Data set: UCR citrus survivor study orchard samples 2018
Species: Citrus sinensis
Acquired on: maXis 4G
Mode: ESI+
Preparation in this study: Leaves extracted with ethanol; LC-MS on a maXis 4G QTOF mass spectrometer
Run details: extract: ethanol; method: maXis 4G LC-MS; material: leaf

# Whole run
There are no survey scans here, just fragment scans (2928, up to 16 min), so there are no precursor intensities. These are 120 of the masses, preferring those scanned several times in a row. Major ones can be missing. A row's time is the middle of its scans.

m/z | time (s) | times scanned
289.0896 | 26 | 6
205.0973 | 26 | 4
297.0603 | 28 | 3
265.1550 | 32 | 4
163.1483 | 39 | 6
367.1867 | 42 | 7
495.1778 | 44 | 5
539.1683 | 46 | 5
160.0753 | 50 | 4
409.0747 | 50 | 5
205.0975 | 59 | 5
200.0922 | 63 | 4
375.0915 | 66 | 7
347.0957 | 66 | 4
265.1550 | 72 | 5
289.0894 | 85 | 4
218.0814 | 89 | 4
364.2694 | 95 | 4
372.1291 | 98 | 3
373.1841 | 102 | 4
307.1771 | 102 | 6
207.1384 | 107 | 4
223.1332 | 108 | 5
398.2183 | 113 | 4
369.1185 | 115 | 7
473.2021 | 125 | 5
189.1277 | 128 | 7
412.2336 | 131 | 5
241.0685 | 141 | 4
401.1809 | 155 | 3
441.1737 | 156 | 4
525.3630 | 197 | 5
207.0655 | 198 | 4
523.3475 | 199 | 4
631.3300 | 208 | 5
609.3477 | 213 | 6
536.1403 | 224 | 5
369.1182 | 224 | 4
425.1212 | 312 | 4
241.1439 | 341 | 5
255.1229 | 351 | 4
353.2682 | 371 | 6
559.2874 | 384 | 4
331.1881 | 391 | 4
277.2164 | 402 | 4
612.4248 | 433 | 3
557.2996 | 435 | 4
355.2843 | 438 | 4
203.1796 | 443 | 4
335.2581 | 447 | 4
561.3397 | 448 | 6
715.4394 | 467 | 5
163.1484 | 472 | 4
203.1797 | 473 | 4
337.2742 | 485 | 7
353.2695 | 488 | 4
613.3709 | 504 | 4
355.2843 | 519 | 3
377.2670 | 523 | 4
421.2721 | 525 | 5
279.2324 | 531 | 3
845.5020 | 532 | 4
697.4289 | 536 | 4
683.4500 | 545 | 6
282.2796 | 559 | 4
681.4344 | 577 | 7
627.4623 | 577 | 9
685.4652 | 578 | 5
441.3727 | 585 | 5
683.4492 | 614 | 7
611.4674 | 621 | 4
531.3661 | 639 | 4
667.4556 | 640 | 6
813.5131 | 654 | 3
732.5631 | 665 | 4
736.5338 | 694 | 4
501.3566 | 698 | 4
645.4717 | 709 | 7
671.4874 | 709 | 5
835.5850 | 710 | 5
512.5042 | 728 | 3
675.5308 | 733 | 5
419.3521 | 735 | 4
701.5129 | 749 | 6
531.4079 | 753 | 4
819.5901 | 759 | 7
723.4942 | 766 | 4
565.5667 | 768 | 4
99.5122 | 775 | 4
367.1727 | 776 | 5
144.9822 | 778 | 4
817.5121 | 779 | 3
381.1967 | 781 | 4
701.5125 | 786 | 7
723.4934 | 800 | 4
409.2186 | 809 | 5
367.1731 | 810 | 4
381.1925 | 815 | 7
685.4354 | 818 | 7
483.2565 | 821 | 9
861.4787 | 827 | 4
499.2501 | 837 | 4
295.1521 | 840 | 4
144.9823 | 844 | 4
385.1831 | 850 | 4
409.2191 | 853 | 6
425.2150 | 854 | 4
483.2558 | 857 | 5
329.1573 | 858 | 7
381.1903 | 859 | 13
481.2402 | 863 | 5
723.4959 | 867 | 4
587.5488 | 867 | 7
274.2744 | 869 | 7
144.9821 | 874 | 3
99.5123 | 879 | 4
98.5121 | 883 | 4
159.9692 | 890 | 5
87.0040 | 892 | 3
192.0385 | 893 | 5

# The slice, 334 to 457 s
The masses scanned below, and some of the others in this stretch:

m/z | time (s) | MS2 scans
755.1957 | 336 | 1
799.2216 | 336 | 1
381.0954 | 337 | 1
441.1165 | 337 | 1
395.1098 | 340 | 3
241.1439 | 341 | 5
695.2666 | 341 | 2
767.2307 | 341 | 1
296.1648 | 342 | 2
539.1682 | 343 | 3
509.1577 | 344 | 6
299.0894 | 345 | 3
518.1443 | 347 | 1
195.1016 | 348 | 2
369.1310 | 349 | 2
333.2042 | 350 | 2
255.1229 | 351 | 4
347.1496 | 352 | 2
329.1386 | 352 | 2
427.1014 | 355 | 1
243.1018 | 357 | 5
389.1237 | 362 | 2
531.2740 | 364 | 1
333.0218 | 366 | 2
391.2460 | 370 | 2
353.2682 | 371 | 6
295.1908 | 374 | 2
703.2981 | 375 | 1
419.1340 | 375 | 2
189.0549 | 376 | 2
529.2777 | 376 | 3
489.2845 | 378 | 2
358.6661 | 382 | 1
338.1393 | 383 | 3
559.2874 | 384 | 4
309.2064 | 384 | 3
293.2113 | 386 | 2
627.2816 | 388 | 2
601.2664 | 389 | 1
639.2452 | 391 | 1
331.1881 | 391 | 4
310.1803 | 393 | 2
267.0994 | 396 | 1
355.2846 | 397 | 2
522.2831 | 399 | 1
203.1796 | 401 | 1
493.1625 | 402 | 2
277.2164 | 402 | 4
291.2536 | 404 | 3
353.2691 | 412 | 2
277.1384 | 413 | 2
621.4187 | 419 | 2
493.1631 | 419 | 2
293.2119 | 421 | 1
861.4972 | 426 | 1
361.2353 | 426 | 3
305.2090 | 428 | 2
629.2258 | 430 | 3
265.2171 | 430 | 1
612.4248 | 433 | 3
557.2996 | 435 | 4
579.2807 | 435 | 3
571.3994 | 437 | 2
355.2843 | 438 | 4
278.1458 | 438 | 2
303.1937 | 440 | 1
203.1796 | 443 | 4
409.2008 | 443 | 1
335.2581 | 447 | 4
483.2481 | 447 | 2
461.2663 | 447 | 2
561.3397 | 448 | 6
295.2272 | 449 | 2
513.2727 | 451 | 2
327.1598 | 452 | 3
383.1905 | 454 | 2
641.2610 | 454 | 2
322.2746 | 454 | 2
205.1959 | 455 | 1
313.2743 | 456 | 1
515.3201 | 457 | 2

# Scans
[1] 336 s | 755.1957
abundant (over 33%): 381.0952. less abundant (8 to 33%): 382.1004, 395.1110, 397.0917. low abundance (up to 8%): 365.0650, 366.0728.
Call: Tentative formulas, best first: C33H40O18P+ 0.45; C38H36NaO15+ 0.33.

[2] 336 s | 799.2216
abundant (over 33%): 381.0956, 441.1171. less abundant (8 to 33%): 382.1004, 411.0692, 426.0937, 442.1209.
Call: Tentative composition C40H40NaO16+. Confidence 0.59.

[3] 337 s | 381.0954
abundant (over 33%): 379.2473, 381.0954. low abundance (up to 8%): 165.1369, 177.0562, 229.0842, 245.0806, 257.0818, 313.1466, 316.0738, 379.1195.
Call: Tentative composition C19H18NaO7+. This scan alone may not settle the call.

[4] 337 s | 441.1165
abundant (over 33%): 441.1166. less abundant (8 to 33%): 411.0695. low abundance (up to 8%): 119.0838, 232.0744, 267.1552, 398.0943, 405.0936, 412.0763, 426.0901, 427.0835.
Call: C21H22NaO9+; most likely C21H22O9 as [M+Na]+. No structure assigned. Confidence 0.84. Likely class: Flavonoids.
Peak assignments:
- 441.1166 C21H22NaO9+ (precursor)
- 412.0763 C19H17NaO9+•
- 411.0695 C19H16NaO9+ loss of C2H6

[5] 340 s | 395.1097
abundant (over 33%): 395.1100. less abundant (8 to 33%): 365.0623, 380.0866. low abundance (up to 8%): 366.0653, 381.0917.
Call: Likely Tangeritin, COc1ccc(-c2cc(=O)c3c(OC)c(OC)c(OC)c(OC)c3o2)cc1 or a close isomer (C20H20O7, [M+Na]+). Confidence 0.77. Likely class: Flavonoids.
Structure candidates for C20H20O7 [M+Na]+, most likely first:
- Tangeritin, COc1ccc(-c2cc(=O)c3c(OC)c(OC)c(OC)c(OC)c3o2)cc1 (40%)
- 5,6,7,8-tetramethoxy-2-(2-methoxyphenyl)chromen-4-one, COc1ccccc1-c1cc(=O)c2c(OC)c(OC)c(OC)c(OC)c2o1 (5%)
- Sinensetin, COc1ccc(-c2cc(=O)c3c(OC)c(OC)c(OC)cc3o2)cc1OC (4%)
- none of these (51%)
Peak assignments:
- 395.1100 C20H20NaO7+ (precursor)
- 380.0866 C19H17NaO7+•
- 365.0623 C18H14NaO7+ loss of C2H6

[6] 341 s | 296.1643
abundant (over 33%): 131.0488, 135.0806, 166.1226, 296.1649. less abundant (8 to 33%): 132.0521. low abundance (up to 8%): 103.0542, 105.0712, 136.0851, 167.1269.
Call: [M+H]+ of C19H21NO2, probably Herclavine, COc1ccc(CCN(C)C(=O)C=Cc2ccccc2)cc1. Confidence 0.77. Likely class: Cinnamic acids and derivatives.
Structure candidates for C19H21NO2 [M+H]+, most likely first:
- Herclavine, COc1ccc(CCN(C)C(=O)C=Cc2ccccc2)cc1 (77%)
- none of these (23%)
Peak assignments:
- 296.1649 C19H22NO2+ (precursor)
- 166.1226 C10H16NO+
- 135.0806 C9H11O+
- 131.0488 C9H7O+
- 103.0542 C8H7+ from *C=Cc1ccccc1

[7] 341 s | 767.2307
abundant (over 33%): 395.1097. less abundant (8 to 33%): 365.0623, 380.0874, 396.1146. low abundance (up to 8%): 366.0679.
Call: Appears at about the same time as scan 5, and together they fit one molecule, C20H20O7, as [M+Na]+ there and [2M+Na]+ here. The ion is then C40H40NaO14+.
Peak assignments:
- 395.1097 C20H20NaO7+
- 365.0623 C18H14NaO7+

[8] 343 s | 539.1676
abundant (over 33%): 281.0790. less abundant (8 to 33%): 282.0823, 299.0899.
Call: Composition C30H28NaO8+; not identified further. Confidence 0.99.
Peak assignments:
- 299.0899 C15H16NaO5+
- 281.0790 C15H14NaO4+

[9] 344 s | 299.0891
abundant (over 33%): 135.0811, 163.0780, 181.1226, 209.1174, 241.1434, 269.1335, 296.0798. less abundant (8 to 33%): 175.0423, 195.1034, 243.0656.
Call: Tentative composition C15H16NaO5+. This scan alone may not settle the call. Some main peaks are unassigned, so the spectrum may be mixed.

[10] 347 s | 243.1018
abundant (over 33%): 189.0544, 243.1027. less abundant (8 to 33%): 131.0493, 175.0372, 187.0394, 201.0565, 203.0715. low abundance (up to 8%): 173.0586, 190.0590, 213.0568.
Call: Composition C15H15O3+; not identified further. This scan alone may not settle the call. Confidence 0.98.
Peak assignments:
- 243.1027 C15H15O3+ (precursor)
- 189.0544 C11H9O3+ loss of C4H6
- 187.0394 C11H7O3+ loss of C4H8
- 131.0493 C9H7O+

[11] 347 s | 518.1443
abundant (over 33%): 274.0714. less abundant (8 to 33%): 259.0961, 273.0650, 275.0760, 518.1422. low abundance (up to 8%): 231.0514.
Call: Composition C28H24NO9+; not identified further. Confidence 0.98. Likely class: Quinolines and derivatives.
Peak assignments:
- 518.1422 C28H24NO9+ (precursor)
- 274.0714 C14H12NO5+
- 259.0961 C15H15O4+

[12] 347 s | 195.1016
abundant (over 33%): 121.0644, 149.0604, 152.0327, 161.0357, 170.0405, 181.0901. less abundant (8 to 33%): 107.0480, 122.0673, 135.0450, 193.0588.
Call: C11H15O3+; most likely C11H14O3 as [M+H]+. No structure assigned. Some main peaks are unassigned, so the spectrum may be mixed.

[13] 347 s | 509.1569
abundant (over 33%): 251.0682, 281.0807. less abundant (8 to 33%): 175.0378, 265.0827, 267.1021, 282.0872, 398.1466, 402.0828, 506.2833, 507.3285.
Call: C29H26NaO7+; most likely C29H26O7 as [M+Na]+. No structure assigned. This scan alone may not settle the call. Confidence 0.84.
Peak assignments:
- 282.0872 C15H15NaO4+•
- 281.0807 C17H13O4+
- 267.1021 C17H15O3+
- 265.0827 C15H14NaO3+
- 251.0682 C14H12NaO3+

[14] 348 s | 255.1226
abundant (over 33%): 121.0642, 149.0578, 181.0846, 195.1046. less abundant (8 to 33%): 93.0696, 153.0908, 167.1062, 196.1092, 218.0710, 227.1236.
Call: Tentative composition C13H19O5+. Some main peaks are unassigned, so the spectrum may be mixed.

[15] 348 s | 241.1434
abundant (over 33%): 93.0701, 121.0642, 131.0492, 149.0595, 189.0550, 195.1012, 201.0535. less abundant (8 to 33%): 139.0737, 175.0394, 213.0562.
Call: Tentative composition C13H21O4+. Some main peaks are unassigned, so the spectrum may be mixed.

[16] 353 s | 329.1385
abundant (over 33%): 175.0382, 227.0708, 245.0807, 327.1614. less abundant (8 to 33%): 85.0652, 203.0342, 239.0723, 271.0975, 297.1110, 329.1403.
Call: Composition C19H21O5+; not identified further. Confidence 0.99. Likely class: Coumarins and derivatives.
Peak assignments:
- 329.1403 C19H21O5+ (precursor)
- 297.1110 C18H17O4+ loss of CH4O
- 271.0975 C16H15O4+ loss of C3H6O
- 245.0807 C14H13O4+ loss of C5H8O
- 227.0708 C14H11O3+
- 203.0342 C11H7O4+
- 175.0382 C10H7O3+
- 85.0652 C5H9O+

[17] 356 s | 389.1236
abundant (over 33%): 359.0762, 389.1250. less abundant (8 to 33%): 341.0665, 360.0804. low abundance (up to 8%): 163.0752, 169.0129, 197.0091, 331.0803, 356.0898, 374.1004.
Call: Putatively 5-Demethylnobiletin (C20H20O8, [M+H]+): COc1ccc(-c2cc(=O)c3c(O)c(OC)c(OC)c(OC)c3o2)cc1OC. (Flavonoids).
Peak assignments:
- 389.1250 C20H21O8+ (precursor)
- 374.1004 C19H18O8+•
- 359.0762 C18H15O8+ loss of C2H6
- 341.0665 C18H13O7+
- 331.0803 C17H15O7+ loss of C3H6O
- 169.0129 C7H5O5+
- 163.0752 C10H11O2+

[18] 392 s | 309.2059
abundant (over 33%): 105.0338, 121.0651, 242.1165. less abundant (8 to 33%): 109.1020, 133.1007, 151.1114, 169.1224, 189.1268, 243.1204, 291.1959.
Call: Tentative composition C18H29O4+. Confidence 0.89.
Peak assignments:
- 291.1959 C18H27O3+ loss of H2O
- 189.1268 C13H17O+
- 169.1224 C10H17O2+
- 151.1114 C10H15O+
- 133.1007 C10H13+
- 121.0651 C8H9O+
- 109.1020 C8H13+
- 105.0338 C7H5O+

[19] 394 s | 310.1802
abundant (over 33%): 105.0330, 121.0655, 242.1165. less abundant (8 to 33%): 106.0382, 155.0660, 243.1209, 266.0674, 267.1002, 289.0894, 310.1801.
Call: Composition C20H24NO2+; not identified further. Confidence 0.98.
Peak assignments:
- 310.1801 C20H24NO2+ (precursor)
- 242.1165 C15H16NO2+ loss of C5H8
- 121.0655 C8H9O+
- 105.0330 C7H5O+

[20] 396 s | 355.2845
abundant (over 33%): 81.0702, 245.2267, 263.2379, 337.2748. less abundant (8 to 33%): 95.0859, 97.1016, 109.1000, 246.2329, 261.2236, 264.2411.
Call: C21H38O4, [M+H]+: MG 18:2 or an isomer (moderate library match). Class: monoacylglycerol.
Peak assignments:
- 337.2748 C21H37O3+ loss of H2O
- 263.2379 C18H31O+ loss of C3H8O3
- 245.2267 C18H29+
- 97.1016 C7H13+
- 95.0859 C7H11+
- 81.0702 C6H9+

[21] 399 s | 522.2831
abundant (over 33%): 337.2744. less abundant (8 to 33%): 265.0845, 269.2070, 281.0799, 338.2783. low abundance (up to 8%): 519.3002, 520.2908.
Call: Composition C24H45NO9P+; not identified further. Confidence 0.99. Likely class: Glycerophospholipids.
Peak assignments:
- 337.2744 C21H37O3+
- 281.0799 C17H13O4+
- 265.0845 C10H18O6P+

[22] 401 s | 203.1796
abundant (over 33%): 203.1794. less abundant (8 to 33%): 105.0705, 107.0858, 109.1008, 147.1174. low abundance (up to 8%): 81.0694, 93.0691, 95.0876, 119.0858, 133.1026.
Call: Composition C15H23+; not identified further. Confidence 1.00.
Peak assignments:
- 203.1794 C15H23+ (precursor)
- 147.1174 C11H15+ loss of C4H8
- 119.0858 C9H11+ loss of C6H12
- 109.1008 C8H13+ loss of C7H10
- 107.0858 C8H11+ loss of C7H12
- 105.0705 C8H9+ loss of C7H14
- 93.0691 C7H9+
- 81.0694 C6H9+

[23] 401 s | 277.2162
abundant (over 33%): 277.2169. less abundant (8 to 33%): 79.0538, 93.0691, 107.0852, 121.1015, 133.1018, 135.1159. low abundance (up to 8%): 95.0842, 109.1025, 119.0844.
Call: Composition C18H29O2+; not identified further. Confidence 1.00.
Peak assignments:
- 277.2169 C18H29O2+ (precursor)
- 135.1159 C10H15+
- 133.1018 C10H13+
- 121.1015 C9H13+
- 107.0852 C8H11+
- 93.0691 C7H9+
- 79.0538 C6H7+

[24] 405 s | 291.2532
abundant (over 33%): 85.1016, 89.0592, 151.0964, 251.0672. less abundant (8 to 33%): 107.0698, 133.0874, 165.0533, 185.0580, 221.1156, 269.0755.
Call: C16H35O4+; most likely C16H34O4 as [M+H]+. No structure assigned. Confidence 0.93. Likely class: Organooxygen compounds.
Structure candidates for C16H34O4 [M+H]+, most likely first:
- 2-[2-(2-decoxyethoxy)ethoxy]ethanol, CCCCCCCCCCOCCOCCOCCO (15%)
- none of these (85%)
Peak assignments:
- 151.0964 C6H15O4+
- 107.0698 C4H11O3+
- 85.1016 C6H13+

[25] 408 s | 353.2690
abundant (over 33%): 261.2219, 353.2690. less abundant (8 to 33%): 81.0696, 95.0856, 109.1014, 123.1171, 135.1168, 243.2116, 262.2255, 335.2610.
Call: Composition C21H37O4+; not identified further. Confidence 1.00. Likely class: Fatty Acyls.
Peak assignments:
- 353.2690 C21H37O4+ (precursor)
- 261.2219 C18H29O+ loss of C3H8O3
- 243.2116 C18H27+
- 135.1168 C10H15+
- 123.1171 C9H15+
- 109.1014 C8H13+
- 95.0856 C7H11+
- 81.0696 C6H9+

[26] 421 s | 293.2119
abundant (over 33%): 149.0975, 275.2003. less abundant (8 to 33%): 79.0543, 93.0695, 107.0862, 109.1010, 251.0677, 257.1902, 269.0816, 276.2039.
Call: Composition C18H29O3+; not identified further. Confidence 1.00.
Peak assignments:
- 275.2003 C18H27O2+ loss of H2O
- 257.1902 C18H25O+ loss of 2 H2O
- 109.1010 C8H13+
- 107.0862 C8H11+
- 93.0695 C7H9+
- 79.0543 C6H7+

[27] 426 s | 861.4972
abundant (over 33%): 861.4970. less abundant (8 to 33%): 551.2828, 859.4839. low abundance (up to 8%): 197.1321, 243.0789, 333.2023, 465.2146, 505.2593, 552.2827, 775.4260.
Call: No annotation.

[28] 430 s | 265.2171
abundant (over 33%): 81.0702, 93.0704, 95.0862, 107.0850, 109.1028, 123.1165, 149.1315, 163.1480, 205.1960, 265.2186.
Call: Composition C17H29O2+; not identified further. Confidence 1.00.
Peak assignments:
- 265.2186 C17H29O2+ (precursor)
- 205.1960 C15H25+ loss of C2H4O2
- 163.1480 C12H19+
- 149.1315 C11H17+
- 123.1165 C9H15+
- 107.0850 C8H11+
- 95.0862 C7H11+
- 93.0704 C7H9+
- 81.0702 C6H9+

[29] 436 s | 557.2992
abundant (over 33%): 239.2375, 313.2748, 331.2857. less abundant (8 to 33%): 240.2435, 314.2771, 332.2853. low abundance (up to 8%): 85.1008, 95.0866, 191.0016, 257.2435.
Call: C25H49O11S+; most likely C25H48O11S as [M+H]+. No structure assigned. Confidence 0.96. Likely class: Glycerolipids.
Peak assignments:
- 313.2748 C19H37O3+
- 239.2375 C16H31O+
- 191.0016 C6H7O5S+
- 85.1008 C6H13+

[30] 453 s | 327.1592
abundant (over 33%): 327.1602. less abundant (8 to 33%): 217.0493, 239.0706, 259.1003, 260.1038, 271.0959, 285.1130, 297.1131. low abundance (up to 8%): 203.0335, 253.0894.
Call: Composition C20H23O4+; not identified further. Confidence 1.00.
Peak assignments:
- 297.1131 C18H17O4+ loss of C2H6
- 285.1130 C17H17O4+ loss of C3H6
- 271.0959 C16H15O4+ loss of C4H8
- 260.1038 C15H16O4+•
- 239.0706 C15H11O3+ loss of C5H12O
- 217.0493 C12H9O4+
- 203.0335 C11H7O4+

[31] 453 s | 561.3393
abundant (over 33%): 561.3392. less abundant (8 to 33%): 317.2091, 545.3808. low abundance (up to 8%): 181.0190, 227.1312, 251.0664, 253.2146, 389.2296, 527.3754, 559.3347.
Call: Tentative composition C30H50NaO8+. This scan alone may not settle the call.

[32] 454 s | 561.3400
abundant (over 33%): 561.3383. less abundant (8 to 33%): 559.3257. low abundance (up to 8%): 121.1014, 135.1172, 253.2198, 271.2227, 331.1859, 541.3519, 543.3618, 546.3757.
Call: Tentative composition C30H50NaO8+. This scan alone may not settle the call.

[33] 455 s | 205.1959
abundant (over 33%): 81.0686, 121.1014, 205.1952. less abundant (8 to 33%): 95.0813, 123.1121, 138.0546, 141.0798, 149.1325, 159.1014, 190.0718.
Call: Composition C15H25+; not identified further.

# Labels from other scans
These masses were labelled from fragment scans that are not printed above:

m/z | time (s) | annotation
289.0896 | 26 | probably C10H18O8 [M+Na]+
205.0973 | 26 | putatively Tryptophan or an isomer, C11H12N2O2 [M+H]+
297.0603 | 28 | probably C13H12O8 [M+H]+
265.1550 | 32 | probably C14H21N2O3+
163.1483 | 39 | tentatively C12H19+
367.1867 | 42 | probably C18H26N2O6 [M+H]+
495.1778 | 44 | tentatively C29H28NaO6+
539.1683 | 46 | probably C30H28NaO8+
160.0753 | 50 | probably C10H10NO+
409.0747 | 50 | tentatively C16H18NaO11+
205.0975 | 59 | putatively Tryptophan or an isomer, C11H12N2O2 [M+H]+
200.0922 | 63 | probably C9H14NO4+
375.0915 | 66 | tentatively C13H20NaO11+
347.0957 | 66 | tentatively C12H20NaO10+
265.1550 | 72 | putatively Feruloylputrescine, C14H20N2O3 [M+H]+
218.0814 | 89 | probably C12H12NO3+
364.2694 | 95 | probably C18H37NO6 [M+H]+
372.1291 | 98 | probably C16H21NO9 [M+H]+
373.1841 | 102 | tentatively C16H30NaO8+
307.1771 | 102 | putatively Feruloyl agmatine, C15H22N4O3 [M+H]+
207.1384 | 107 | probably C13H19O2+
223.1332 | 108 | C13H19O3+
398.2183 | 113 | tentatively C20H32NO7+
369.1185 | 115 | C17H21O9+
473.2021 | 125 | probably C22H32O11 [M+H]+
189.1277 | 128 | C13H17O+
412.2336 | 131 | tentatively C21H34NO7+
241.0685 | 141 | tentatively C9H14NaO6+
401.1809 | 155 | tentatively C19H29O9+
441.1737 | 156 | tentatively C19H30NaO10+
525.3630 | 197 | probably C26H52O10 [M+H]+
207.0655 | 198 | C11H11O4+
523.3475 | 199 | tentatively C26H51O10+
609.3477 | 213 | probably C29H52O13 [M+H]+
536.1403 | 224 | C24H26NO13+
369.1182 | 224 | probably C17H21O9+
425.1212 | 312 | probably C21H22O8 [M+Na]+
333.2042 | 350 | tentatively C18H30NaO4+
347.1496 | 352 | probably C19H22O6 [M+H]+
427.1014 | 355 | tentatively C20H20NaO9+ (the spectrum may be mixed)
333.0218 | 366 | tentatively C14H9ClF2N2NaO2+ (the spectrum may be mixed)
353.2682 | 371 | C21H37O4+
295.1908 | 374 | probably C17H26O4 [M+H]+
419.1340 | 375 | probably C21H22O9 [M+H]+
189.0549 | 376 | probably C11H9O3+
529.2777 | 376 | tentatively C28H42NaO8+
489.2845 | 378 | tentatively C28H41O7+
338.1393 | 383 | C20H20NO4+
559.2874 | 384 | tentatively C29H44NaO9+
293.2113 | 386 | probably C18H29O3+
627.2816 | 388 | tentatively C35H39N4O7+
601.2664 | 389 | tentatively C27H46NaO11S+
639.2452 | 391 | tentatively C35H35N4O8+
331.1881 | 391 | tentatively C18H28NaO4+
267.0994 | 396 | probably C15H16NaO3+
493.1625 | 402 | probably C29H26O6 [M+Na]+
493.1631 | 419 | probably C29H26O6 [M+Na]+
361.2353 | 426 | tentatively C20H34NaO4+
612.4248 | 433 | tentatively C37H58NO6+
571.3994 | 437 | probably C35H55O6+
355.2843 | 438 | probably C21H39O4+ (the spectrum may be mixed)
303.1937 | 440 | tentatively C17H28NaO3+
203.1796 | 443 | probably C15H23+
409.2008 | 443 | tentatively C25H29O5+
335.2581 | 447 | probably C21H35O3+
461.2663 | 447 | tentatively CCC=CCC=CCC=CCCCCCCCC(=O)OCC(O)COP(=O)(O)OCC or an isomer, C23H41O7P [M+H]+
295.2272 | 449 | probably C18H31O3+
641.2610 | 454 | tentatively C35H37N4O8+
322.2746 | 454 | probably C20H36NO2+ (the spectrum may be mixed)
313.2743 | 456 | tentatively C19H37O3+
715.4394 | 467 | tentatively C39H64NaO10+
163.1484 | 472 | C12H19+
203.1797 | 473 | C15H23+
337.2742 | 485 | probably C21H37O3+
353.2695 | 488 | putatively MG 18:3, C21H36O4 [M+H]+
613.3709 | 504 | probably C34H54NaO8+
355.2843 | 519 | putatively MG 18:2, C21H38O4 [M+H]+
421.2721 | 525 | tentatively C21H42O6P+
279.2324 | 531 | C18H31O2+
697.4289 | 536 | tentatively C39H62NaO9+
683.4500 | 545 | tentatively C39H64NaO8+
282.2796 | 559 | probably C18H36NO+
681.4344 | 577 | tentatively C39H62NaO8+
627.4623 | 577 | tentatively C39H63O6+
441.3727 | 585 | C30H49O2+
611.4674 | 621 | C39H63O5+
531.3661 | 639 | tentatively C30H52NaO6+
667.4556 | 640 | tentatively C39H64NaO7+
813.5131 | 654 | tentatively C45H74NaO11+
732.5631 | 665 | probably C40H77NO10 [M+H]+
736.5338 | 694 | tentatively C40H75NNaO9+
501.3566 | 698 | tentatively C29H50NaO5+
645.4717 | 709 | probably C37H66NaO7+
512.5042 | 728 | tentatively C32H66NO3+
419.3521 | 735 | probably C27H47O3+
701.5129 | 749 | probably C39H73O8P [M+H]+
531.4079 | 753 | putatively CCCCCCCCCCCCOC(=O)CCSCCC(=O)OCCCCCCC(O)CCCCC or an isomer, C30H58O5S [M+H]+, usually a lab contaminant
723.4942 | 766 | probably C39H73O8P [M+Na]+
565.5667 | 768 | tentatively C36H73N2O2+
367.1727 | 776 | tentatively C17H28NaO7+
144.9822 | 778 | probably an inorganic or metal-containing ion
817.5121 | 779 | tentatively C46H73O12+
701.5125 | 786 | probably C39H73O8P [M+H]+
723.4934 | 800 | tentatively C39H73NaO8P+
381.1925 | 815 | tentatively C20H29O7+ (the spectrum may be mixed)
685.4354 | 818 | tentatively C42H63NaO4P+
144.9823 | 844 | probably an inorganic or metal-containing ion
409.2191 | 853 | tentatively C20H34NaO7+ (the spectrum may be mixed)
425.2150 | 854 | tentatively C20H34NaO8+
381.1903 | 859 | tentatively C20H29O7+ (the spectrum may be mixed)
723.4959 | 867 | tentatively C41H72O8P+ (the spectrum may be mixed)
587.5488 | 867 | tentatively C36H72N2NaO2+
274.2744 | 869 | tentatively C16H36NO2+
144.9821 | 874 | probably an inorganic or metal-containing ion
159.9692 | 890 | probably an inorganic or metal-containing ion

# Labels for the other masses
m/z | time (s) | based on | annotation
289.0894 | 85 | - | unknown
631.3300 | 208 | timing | probably [M+Na]+ of the molecule that gives 609.3477 (C29H52O13)
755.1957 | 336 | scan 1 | unknown
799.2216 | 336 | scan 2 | tentatively C40H40NaO16+
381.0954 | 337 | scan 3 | tentatively C19H18NaO7+
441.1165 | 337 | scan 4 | probably C21H22O9 [M+Na]+
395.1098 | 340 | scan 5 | likely Tangeritin or an isomer, C20H20O7 [M+Na]+
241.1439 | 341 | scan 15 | tentatively C13H21O4+ (the spectrum may be mixed)
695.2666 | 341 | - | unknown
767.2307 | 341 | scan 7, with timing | probably [2M+Na]+ of the molecule that gives 395.1098 (likely Tangeritin or an isomer)
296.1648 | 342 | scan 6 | likely Herclavine, C19H21NO2 [M+H]+
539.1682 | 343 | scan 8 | C30H28NaO8+
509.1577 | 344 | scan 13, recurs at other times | probably C29H26O7 [M+Na]+ (perhaps background, or a peak's tail)
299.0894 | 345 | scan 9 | tentatively C15H16NaO5+ (the spectrum may be mixed)
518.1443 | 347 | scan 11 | C28H24NO9+
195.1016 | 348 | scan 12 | probably C11H14O3 [M+H]+ (the spectrum may be mixed)
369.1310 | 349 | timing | probably [M+Na]+ of the molecule that gives 347.1496 (C19H22O6)
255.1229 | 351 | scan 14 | tentatively C13H19O5+ (the spectrum may be mixed)
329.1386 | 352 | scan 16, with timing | probably [M+H-H2O]+ of the molecule that gives 347.1496 (C19H22O6)
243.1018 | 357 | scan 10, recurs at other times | probably C15H15O3+ (perhaps background, or a peak's tail)
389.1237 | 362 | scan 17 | putatively 5-Demethylnobiletin, C20H20O8 [M+H]+
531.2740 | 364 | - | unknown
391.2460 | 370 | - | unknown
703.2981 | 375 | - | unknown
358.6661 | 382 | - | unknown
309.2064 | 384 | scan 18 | tentatively C18H29O4+
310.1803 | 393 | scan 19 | C20H24NO2+
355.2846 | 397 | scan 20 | tentatively MG 18:2 or an isomer, C21H38O4 [M+H]+
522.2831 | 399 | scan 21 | C24H45NO9P+
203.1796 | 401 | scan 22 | C15H23+
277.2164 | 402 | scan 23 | C18H29O2+
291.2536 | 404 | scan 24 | probably C16H34O4 [M+H]+
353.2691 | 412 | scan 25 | C21H37O4+
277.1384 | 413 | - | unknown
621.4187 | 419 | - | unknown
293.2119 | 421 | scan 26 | C18H29O3+
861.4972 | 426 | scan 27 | unknown
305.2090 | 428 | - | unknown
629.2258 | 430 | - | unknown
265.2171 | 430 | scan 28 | C17H29O2+
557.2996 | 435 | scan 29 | probably C25H48O11S [M+H]+
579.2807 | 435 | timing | probably [M+Na]+ of the molecule that gives 557.2996 (C25H48O11S)
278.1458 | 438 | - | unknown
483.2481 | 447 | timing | probably [M+Na]+ of the molecule that gives 461.2663 (tentatively CCC=CCC=CCC=CCCCCCCCC(=O)OCC(O)COP(=O)(O)OCC or an isomer)
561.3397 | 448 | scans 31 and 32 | tentatively C30H50NaO8+
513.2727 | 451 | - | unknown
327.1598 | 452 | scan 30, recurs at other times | C20H23O4+ (perhaps background, or a peak's tail)
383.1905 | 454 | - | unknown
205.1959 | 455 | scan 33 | probably C15H25+
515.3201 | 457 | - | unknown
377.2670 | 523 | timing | probably [M+Na]+ of the molecule that gives 355.2843 (putatively MG 18:2)
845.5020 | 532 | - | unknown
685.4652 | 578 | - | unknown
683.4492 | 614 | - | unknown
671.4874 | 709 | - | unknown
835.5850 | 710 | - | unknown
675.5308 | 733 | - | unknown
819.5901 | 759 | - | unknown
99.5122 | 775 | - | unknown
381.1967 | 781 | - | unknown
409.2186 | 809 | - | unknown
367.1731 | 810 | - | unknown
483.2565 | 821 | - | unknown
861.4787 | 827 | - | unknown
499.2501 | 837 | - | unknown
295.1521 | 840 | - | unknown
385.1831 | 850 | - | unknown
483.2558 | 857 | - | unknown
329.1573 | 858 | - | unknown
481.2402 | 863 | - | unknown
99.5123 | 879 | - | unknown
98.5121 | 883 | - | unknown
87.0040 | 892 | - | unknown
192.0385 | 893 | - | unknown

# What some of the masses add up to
- At 213 s, 2 masses probably come from one molecule, C29H52O13: 609.3477 [M+H]+ and 631.3300 [M+Na]+.
- At 340 s, 2 masses probably come from one molecule, likely Tangeritin or an isomer (C20H20O7): 395.1098 [M+Na]+ and 767.2307 [2M+Na]+.
- At 352 s, 3 masses probably come from one molecule, C19H22O6: 347.1496 [M+H]+, 369.1310 [M+Na]+ and 329.1386 [M+H-H2O]+.
- At 435 s, 2 masses probably come from one molecule, C25H48O11S: 557.2996 [M+H]+ and 579.2807 [M+Na]+.
- At 447 s, 2 masses probably come from one molecule, tentatively CCC=CCC=CCC=CCCCCCCCC(=O)OCC(O)COP(=O)(O)OCC or an isomer (C23H41O7P): 461.2663 [M+H]+ and 483.2481 [M+Na]+.
- At 519 s, 2 masses probably come from one molecule, putatively MG 18:2 (C21H38O4): 355.2843 [M+H]+ and 377.2670 [M+Na]+.